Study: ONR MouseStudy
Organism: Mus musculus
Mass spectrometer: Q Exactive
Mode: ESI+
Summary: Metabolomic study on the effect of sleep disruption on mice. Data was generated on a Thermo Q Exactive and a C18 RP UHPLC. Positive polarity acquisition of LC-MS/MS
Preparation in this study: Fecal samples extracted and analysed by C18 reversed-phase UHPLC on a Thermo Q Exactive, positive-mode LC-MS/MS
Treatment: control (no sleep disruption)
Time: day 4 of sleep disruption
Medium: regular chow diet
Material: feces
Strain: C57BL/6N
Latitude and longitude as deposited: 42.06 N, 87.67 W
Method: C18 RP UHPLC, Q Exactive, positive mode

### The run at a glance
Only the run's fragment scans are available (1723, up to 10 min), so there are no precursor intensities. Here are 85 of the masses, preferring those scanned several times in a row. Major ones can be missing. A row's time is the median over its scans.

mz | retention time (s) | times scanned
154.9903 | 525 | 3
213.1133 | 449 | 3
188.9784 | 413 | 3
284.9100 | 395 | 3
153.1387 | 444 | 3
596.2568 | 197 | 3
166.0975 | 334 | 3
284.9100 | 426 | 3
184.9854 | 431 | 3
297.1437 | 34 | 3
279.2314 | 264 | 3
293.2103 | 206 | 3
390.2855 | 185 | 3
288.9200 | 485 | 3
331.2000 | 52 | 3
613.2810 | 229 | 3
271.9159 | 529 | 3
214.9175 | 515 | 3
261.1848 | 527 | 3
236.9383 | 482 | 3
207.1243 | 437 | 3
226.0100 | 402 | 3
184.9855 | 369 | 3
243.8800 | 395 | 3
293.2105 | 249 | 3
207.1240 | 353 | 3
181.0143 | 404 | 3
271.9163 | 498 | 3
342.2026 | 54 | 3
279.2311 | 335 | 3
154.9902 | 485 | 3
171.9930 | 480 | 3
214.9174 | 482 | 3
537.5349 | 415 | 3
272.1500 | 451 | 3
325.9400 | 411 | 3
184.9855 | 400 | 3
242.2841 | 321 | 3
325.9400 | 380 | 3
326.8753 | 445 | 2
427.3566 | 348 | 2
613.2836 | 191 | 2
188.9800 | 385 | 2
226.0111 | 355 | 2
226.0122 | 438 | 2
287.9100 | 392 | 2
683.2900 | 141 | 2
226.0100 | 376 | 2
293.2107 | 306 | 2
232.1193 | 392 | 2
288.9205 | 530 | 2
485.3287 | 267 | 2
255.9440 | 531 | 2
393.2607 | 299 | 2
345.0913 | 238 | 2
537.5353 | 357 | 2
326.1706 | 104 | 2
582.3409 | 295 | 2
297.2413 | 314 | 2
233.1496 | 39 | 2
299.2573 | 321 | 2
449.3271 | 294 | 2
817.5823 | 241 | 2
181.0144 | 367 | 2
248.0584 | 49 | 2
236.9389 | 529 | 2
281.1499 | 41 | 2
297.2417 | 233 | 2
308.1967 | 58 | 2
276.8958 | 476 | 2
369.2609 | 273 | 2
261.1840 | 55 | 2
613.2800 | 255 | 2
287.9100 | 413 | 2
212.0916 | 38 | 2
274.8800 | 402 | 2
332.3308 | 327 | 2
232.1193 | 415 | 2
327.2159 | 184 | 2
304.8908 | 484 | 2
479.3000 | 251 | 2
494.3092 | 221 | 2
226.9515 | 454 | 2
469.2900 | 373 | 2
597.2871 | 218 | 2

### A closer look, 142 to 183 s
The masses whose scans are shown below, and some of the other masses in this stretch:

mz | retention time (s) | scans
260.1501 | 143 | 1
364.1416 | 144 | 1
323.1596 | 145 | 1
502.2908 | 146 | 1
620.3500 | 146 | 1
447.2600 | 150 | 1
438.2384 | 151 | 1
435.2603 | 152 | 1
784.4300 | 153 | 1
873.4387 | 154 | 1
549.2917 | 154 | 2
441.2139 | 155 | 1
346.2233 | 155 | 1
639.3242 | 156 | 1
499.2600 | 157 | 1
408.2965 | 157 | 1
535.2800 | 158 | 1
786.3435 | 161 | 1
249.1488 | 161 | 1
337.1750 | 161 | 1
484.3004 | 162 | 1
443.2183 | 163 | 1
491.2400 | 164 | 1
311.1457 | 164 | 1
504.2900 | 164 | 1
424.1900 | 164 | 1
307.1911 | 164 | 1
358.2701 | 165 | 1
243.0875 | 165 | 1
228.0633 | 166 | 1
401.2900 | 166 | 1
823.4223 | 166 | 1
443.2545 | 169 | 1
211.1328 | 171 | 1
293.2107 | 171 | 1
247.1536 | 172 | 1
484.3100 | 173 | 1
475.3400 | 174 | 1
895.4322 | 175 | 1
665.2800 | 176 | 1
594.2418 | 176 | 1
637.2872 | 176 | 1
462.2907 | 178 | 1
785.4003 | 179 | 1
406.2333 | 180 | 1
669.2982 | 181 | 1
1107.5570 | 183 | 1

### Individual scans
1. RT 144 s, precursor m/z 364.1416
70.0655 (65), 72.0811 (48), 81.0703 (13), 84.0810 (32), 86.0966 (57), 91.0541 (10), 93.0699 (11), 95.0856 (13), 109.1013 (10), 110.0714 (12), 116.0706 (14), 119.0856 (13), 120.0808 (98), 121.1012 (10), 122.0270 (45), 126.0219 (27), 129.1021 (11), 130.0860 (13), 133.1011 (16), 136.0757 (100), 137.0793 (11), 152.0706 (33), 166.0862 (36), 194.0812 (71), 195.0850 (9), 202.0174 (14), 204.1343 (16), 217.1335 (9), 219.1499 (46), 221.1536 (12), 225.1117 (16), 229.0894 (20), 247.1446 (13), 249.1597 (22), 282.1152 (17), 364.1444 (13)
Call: Tentative composition C18H22NO7+. This scan alone may not settle the call. Estimated probability 0.55.
Fragment ions:
  81.0703 = C6H9+
  91.0541 = C7H7+
  93.0699 = C7H9+
  95.0856 = C7H11+
  109.1013 = C8H13+
  119.0856 = C9H11+
  121.1012 = C9H13+
  133.1011 = C10H13+
  152.0706 = C8H10NO2+
  166.0862 = C9H12NO2+ loss of C9H10O5
  194.0812 = C10H12NO3+ loss of C8H10O4
  225.1117 = C12H17O4+ loss of C6H5NO3
  229.0894 = C17H11N+•

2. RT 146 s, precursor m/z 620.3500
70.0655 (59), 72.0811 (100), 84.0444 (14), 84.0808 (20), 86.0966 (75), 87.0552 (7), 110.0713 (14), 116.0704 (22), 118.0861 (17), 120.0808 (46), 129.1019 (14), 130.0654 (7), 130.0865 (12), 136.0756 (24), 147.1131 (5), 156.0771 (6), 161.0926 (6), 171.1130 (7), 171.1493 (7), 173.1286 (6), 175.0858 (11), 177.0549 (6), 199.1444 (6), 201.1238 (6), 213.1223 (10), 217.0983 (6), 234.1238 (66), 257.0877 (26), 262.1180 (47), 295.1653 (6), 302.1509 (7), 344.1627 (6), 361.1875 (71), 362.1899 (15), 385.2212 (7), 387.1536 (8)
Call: Fragments with one fitting formula: 130.0654 C9H8N+, 120.0808 C8H10N+, 118.0861 C5H12NO2+, 116.0704 C5H10NO2+, 87.0552 C3H7N2O+, 86.0966 C5H12N+, 84.0808 C5H10N+, 84.0444 C4H6NO+, 72.0811 C4H10N+, 70.0655 C4H8N+. Commonly read as 120.0808 (phenylalanine immonium), 86.0966 (leucine or isoleucine immonium), 84.0808 (lysine or pipecolate immonium), though other structures fit.

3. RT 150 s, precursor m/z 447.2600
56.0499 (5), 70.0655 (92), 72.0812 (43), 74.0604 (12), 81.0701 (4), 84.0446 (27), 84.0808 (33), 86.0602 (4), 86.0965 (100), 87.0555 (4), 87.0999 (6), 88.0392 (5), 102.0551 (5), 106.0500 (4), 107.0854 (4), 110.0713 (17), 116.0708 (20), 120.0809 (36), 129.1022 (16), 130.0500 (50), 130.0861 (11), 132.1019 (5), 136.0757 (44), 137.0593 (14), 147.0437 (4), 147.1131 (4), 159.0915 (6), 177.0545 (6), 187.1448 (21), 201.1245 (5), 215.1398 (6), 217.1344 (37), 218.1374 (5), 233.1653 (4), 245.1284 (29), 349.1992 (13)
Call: Tentative composition C23H35N4O5+. Another ion of the same compound would help confirm this. Estimated probability 0.52.
Fragment ions:
  56.0499 = C3H6N+
  70.0655 = C4H8N+
  72.0812 = C4H10N+
  74.0604 = C3H8NO+
  81.0701 = C6H9+
  84.0446 = C4H6NO+
  84.0808 = C5H10N+
  86.0602 = C4H8NO+
  86.0965 = C5H12N+
  87.0555 = C3H7N2O+
  88.0392 = C3H6NO2+
  102.0551 = C4H8NO2+
  106.0500 = C3H8NO3+
  107.0854 = C8H11+
  110.0713 = C5H8N3+
  116.0708 = C5H10NO2+
  120.0809 = C8H10N+
  129.1022 = C6H13N2O+
  130.0500 = C5H8NO3+
  130.0861 = C6H12NO2+
  132.1019 = C6H14NO2+
  136.0757 = C8H10NO+
  137.0593 = C8H9O2+
  147.0437 = C9H7O2+
  147.1131 = C6H15N2O2+
  159.0915 = C10H11N2+
  177.0545 = C10H9O3+
  187.1448 = C9H19N2O2+
  201.1245 = C9H17N2O3+
  215.1398 = C10H19N2O3+
  217.1344 = C13H17N2O+
  233.1653 = C14H21N2O+
  245.1284 = C14H17N2O2+
  349.1992 = C20H29O5+ loss of C3H6N4

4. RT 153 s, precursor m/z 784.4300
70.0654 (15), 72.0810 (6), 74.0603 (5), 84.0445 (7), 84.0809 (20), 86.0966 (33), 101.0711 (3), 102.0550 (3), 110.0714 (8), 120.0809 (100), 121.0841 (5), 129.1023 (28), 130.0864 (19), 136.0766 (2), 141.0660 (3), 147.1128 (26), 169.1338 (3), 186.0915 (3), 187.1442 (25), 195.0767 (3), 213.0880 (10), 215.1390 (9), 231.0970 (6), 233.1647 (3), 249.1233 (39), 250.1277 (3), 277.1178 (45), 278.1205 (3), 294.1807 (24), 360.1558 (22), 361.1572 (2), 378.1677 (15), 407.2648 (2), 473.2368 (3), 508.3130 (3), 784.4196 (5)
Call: Fragments with one fitting formula: 120.0809 C8H10N+, 86.0966 C5H12N+, 84.0809 C5H10N+, 84.0445 C4H6NO+, 74.0603 C3H8NO+, 72.0810 C4H10N+, 70.0654 C4H8N+. Commonly read as 120.0809 (phenylalanine immonium), 86.0966 (leucine or isoleucine immonium), 84.0809 (lysine or pipecolate immonium), though other structures fit.

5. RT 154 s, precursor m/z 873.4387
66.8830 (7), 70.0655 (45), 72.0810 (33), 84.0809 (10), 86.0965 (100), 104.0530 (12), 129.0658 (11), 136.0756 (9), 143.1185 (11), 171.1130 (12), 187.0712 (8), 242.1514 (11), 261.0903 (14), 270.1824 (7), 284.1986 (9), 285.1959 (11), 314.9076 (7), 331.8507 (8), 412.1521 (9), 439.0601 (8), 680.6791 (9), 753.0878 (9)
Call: Fragments with one fitting formula: 86.0965 C5H12N+, 84.0809 C5H10N+, 72.0810 C4H10N+, 70.0655 C4H8N+. Commonly read as 86.0965 (leucine or isoleucine immonium), 70.0655 (proline immonium), though other structures fit.

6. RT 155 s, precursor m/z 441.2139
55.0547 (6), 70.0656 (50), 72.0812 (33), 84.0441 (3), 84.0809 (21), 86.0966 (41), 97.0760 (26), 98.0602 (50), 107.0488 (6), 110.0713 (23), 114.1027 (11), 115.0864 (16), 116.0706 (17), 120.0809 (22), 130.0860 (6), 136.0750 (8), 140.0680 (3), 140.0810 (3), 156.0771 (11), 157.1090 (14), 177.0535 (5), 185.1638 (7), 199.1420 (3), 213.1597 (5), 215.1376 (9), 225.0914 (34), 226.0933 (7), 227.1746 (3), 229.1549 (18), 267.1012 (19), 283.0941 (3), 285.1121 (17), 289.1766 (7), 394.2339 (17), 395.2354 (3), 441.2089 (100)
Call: Fragments with one fitting formula: 120.0809 C8H10N+, 116.0706 C5H10NO2+, 115.0864 C5H11N2O+, 97.0760 C5H9N2+, 86.0966 C5H12N+, 84.0809 C5H10N+, 84.0441 C4H6NO+, 72.0812 C4H10N+, 70.0656 C4H8N+, 55.0547 C4H7+. Commonly read as 120.0809 (phenylalanine immonium), 86.0966 (leucine or isoleucine immonium), 84.0809 (lysine or pipecolate immonium), though other structures fit. Tentative formulas, best first: C23H29N4O5+, score 0.09.

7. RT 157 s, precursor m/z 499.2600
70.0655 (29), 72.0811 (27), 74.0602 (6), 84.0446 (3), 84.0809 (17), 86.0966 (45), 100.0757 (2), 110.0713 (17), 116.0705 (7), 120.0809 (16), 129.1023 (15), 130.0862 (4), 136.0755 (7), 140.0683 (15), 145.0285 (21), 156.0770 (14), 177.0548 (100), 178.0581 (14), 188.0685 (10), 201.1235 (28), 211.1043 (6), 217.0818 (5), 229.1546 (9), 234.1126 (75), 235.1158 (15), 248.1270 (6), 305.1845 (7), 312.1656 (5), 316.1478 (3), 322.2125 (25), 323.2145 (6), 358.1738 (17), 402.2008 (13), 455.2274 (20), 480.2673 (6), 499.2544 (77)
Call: Fragments with one fitting formula: 120.0809 C8H10N+, 116.0705 C5H10NO2+, 86.0966 C5H12N+, 84.0809 C5H10N+, 74.0602 C3H8NO+, 72.0811 C4H10N+, 70.0655 C4H8N+. Commonly read as 120.0809 (phenylalanine immonium), 86.0966 (leucine or isoleucine immonium), 84.0809 (lysine or pipecolate immonium), though other structures fit.

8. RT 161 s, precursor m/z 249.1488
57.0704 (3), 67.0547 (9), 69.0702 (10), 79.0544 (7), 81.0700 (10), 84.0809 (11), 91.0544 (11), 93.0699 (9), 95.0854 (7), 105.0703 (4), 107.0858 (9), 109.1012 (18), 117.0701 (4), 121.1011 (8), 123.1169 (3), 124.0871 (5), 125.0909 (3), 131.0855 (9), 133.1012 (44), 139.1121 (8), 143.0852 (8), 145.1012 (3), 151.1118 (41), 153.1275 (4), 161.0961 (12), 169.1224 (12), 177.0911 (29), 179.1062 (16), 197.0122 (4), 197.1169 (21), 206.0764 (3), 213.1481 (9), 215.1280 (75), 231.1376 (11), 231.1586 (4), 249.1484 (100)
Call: Losses from the precursor: H2O to 231.1376. Fragments with one fitting formula: 143.0852 C11H11+, 133.1012 C10H13+, 131.0855 C10H11+, 121.1011 C9H13+, 109.1012 C8H13+, 107.0858 C8H11+, 105.0703 C8H9+, 95.0854 C7H11+, 93.0699 C7H9+, 91.0544 C7H7+, 84.0809 C5H10N+, 81.0700 C6H9+, 79.0544 C6H7+, 69.0702 C5H9+, 67.0547 C5H7+.

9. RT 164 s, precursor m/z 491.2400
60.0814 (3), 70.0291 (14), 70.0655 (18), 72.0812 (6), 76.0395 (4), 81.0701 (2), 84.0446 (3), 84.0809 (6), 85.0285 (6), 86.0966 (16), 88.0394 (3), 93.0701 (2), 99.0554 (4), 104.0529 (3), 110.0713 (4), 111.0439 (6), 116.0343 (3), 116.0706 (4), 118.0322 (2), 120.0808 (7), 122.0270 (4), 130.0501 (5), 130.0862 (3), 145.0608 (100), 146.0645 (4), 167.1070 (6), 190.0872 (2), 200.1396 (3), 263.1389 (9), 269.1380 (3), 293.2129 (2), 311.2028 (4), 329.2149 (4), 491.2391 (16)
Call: Fragments with one fitting formula: 120.0808 C8H10N+, 86.0966 C5H12N+, 85.0285 C4H5O2+, 84.0809 C5H10N+, 72.0812 C4H10N+, 70.0655 C4H8N+, 70.0291 C3H4NO+. Commonly read as 86.0966 (leucine or isoleucine immonium), 70.0655 (proline immonium), though other structures fit.

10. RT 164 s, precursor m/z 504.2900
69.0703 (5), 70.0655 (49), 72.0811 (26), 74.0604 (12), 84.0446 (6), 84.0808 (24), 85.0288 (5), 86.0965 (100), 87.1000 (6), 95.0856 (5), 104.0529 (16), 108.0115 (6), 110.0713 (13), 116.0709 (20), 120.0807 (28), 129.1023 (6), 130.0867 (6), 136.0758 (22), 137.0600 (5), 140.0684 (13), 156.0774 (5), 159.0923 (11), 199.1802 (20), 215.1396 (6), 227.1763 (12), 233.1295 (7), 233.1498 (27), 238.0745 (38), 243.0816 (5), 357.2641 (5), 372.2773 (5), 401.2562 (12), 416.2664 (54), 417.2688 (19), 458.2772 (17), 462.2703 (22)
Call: Fragments with one fitting formula: 120.0807 C8H10N+, 116.0709 C5H10NO2+, 95.0856 C7H11+, 86.0965 C5H12N+, 85.0288 C4H5O2+, 84.0808 C5H10N+, 84.0446 C4H6NO+, 74.0604 C3H8NO+, 72.0811 C4H10N+, 70.0655 C4H8N+. Commonly read as 120.0807 (phenylalanine immonium), 86.0965 (leucine or isoleucine immonium), 84.0808 (lysine or pipecolate immonium), though other structures fit.

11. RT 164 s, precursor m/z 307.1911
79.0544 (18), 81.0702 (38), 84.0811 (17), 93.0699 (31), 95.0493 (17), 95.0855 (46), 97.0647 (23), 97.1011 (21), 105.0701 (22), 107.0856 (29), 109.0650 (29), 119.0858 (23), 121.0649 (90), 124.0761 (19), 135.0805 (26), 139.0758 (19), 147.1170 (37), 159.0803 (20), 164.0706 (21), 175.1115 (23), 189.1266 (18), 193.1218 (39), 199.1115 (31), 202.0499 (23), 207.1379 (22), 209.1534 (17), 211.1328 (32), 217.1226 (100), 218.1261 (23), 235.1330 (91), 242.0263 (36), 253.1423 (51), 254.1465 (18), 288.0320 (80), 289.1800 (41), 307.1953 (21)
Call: Losses from the precursor: H2O to 289.1800. Fragments with one fitting formula: 147.1170 C11H15+, 119.0858 C9H11+, 107.0856 C8H11+, 105.0701 C8H9+, 97.1011 C7H13+, 95.0855 C7H11+, 93.0699 C7H9+, 84.0811 C5H10N+, 81.0702 C6H9+, 79.0544 C6H7+. Commonly read as 84.0811 (lysine or pipecolate immonium), though other structures fit.

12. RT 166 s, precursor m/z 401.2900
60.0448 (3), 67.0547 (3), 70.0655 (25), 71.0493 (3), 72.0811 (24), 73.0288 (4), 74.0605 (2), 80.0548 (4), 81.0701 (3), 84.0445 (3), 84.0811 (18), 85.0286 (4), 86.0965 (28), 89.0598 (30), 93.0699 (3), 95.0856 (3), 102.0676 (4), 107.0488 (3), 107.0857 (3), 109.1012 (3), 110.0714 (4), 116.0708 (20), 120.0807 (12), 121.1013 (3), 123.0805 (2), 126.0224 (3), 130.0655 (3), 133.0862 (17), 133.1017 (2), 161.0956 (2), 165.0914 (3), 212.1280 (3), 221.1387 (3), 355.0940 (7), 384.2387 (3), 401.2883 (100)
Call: Fragments with one fitting formula: 133.1017 C10H13+, 130.0655 C9H8N+, 121.1013 C9H13+, 120.0807 C8H10N+, 116.0708 C5H10NO2+, 109.1012 C8H13+, 107.0857 C8H11+, 95.0856 C7H11+, 93.0699 C7H9+, 89.0598 C4H9O2+, 86.0965 C5H12N+, 85.0286 C4H5O2+, 84.0811 C5H10N+, 84.0445 C4H6NO+, 81.0701 C6H9+, 74.0605 C3H8NO+, 73.0288 C3H5O2+, 72.0811 C4H10N+, 70.0655 C4H8N+, 67.0547 C5H7+, 60.0448 C2H6NO+. Commonly read as 120.0807 (phenylalanine immonium), 89.0598 (polyethylene glycol unit), 86.0965 (leucine or isoleucine immonium), though other structures fit.

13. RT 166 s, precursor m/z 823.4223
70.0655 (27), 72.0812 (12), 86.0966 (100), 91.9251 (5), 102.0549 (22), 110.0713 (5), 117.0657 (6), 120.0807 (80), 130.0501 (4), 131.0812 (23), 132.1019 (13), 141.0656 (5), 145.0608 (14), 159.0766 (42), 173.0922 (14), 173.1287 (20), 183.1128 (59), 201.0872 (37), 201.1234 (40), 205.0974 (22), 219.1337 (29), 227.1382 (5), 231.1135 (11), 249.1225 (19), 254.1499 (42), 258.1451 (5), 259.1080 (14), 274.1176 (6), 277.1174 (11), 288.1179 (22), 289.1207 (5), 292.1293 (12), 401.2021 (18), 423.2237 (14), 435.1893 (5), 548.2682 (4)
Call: C37H59N8O13+; most likely C37H58N8O13 as [M+H]+. No structure assigned. Estimated probability 0.77.
Fragment ions:
  70.0655 = C4H8N+
  72.0812 = C4H10N+
  86.0966 = C5H12N+
  102.0549 = C4H8NO2+
  110.0713 = C5H8N3+
  117.0657 = C4H9N2O2+
  120.0807 = C8H10N+
  130.0501 = C5H8NO3+
  131.0812 = C5H11N2O2+
  132.1019 = C6H14NO2+
  141.0656 = C6H9N2O2+
  145.0608 = C5H9N2O3+
  159.0766 = C6H11N2O3+
  173.0922 = C7H13N2O3+
  173.1287 = C8H17N2O2+
  183.1128 = C9H15N2O2+
  201.1234 = C9H17N2O3+
  205.0974 = C11H13N2O2+
  231.1135 = C13H15N2O2+
  254.1499 = C12H20N3O3+
  259.1080 = C14H15N2O3+
  274.1176 = C14H16N3O3+

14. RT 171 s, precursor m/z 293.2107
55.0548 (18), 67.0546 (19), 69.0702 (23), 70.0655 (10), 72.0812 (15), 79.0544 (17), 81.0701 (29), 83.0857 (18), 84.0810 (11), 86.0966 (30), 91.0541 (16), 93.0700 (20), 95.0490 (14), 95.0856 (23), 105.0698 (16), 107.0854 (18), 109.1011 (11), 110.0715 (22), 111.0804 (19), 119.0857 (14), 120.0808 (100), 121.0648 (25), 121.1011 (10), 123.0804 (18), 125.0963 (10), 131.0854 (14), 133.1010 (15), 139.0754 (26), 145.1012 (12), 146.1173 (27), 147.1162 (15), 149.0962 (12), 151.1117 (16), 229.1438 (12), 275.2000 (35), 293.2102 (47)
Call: Losses from the precursor: H2O to 275.2000. Fragments with one fitting formula: 145.1012 C11H13+, 133.1010 C10H13+, 131.0854 C10H11+, 121.1011 C9H13+, 119.0857 C9H11+, 109.1011 C8H13+, 107.0854 C8H11+, 105.0698 C8H9+, 95.0856 C7H11+, 93.0700 C7H9+, 91.0541 C7H7+, 86.0966 C5H12N+, 84.0810 C5H10N+, 83.0857 C6H11+, 81.0701 C6H9+, 79.0544 C6H7+, 72.0812 C4H10N+, 70.0655 C4H8N+, 69.0702 C5H9+, 67.0546 C5H7+, 55.0548 C4H7+. Commonly read as 91.0541 (benzyl or tropylium), 86.0966 (leucine or isoleucine immonium), though other structures fit.

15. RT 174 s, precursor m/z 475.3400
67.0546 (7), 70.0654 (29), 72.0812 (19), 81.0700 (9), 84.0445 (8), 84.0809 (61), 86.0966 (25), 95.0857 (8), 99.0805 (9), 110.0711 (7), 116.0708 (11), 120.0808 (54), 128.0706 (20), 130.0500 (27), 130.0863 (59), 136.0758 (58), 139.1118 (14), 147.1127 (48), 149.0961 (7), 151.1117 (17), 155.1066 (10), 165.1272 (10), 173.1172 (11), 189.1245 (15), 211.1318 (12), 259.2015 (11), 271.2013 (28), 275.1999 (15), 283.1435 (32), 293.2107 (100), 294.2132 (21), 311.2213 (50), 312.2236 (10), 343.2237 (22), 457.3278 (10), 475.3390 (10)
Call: Losses from the precursor: H2O to 457.3278. Fragments with one fitting formula: 130.0500 C5H8NO3+, 120.0808 C8H10N+, 116.0708 C5H10NO2+, 95.0857 C7H11+, 86.0966 C5H12N+, 84.0809 C5H10N+, 84.0445 C4H6NO+, 81.0700 C6H9+, 72.0812 C4H10N+, 70.0654 C4H8N+, 67.0546 C5H7+. Commonly read as 120.0808 (phenylalanine immonium), 86.0966 (leucine or isoleucine immonium), 84.0809 (lysine or pipecolate immonium), though other structures fit.

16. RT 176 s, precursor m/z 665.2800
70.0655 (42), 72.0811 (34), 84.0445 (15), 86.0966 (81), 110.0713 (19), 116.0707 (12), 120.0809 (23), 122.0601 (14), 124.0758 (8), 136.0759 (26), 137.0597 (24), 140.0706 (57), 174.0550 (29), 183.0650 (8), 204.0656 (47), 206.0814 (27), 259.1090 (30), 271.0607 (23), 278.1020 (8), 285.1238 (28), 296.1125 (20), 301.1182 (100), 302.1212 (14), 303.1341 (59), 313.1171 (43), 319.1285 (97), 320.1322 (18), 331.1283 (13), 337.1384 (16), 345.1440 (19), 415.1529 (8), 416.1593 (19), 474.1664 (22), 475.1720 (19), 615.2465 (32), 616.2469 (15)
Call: C34H41N4O10+; most likely C34H40N4O10 as [M+H]+. No structure assigned. Estimated probability 0.78.
Fragment ions:
  70.0655 = C4H8N+
  72.0811 = C4H10N+
  84.0445 = C4H6NO+
  86.0966 = C5H12N+
  110.0713 = C5H8N3+
  116.0707 = C5H10NO2+
  120.0809 = C8H10N+
  122.0601 = C7H8NO+
  124.0758 = C7H10NO+
  136.0759 = C8H10NO+
  137.0597 = C8H9O2+
  140.0706 = C7H10NO2+
  174.0550 = C10H8NO2+
  183.0650 = C9H11O4+
  204.0656 = C11H10NO3+
  206.0814 = C11H12NO3+
  259.1090 = C14H15N2O3+
  278.1020 = C14H16NO5+
  285.1238 = C16H17N2O3+
  296.1125 = C14H18NO6+
  301.1182 = C16H17N2O4+
  303.1341 = C16H19N2O4+
  313.1171 = C17H17N2O4+
  319.1285 = C16H19N2O5+
  331.1283 = C17H19N2O5+
  337.1384 = C16H21N2O6+
  345.1440 = C18H21N2O5+
  416.1593 = C24H22N3O4+
  474.1664 = C26H24N3O6+ loss of C8H17NO4
  615.2465 = C33H35N4O8+

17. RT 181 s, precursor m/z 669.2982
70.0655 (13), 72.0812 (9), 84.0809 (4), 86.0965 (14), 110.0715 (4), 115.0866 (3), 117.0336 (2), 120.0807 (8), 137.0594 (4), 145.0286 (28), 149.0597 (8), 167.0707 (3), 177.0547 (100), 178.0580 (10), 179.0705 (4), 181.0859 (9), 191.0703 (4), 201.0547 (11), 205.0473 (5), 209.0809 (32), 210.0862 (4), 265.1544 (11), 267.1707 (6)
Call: Tentative composition C35H45N2O11+. This scan alone may not settle the call. Estimated probability 0.70.
Fragment ions:
  70.0655 = C4H8N+
  72.0812 = C4H10N+
  86.0965 = C5H12N+
  120.0807 = C8H10N+
  137.0594 = C8H9O2+
  145.0286 = C9H5O2+
  149.0597 = C9H9O2+
  177.0547 = C10H9O3+
  181.0859 = C10H13O3+
  201.0547 = C12H9O3+
  209.0809 = C11H13O4+
  265.1544 = C14H21N2O3+
  267.1707 = C14H23N2O3+

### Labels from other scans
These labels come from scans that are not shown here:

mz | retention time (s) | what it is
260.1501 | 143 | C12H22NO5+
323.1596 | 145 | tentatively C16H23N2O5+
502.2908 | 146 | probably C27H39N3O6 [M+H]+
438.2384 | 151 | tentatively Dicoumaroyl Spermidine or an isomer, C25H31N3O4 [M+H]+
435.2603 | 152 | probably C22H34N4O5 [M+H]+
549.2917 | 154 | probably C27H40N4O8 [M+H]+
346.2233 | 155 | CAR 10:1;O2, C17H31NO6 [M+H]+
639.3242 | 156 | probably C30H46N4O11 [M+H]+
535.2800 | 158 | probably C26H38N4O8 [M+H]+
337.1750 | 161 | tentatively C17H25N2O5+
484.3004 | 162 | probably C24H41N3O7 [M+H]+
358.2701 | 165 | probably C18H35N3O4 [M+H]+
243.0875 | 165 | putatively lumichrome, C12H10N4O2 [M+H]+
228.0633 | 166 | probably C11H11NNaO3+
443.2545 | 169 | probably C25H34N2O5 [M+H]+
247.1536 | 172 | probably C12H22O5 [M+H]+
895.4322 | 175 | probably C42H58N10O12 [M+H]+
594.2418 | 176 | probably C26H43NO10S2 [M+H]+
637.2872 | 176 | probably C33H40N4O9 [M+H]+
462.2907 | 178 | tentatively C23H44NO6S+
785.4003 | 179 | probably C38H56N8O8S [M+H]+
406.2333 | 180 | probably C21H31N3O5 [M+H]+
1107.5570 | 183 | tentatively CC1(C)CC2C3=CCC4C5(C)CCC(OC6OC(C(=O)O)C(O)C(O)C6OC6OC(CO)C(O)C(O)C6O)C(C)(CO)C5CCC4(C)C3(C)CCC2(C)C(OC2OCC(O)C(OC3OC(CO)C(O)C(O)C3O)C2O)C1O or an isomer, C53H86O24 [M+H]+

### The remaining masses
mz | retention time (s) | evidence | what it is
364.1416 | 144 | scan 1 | tentatively C18H22NO7+
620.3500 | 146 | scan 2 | unlabelled
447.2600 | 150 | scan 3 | tentatively C23H35N4O5+
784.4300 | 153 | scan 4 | unlabelled
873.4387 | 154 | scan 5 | unlabelled
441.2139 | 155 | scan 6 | unlabelled
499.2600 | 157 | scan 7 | unlabelled
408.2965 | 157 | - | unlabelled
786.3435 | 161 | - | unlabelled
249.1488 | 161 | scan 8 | unlabelled
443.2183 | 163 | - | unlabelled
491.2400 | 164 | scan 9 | unlabelled
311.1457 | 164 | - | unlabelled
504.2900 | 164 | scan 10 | unlabelled
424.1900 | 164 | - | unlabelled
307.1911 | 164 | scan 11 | unlabelled
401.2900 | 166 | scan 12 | unlabelled
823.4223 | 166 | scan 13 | probably C37H58N8O13 [M+H]+
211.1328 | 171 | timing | probably [M+H-2H2O]+ of the molecule that gives 247.1536 (C12H22O5)
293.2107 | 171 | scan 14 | unlabelled
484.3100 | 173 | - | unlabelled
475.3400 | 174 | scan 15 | unlabelled
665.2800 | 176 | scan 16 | probably C34H40N4O10 [M+H]+
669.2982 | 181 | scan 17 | tentatively C35H45N2O11+

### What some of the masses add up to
- At 172 s, 2 masses probably come from one molecule, C12H22O5: 247.1536 [M+H]+ and 211.1328 [M+H-2H2O]+.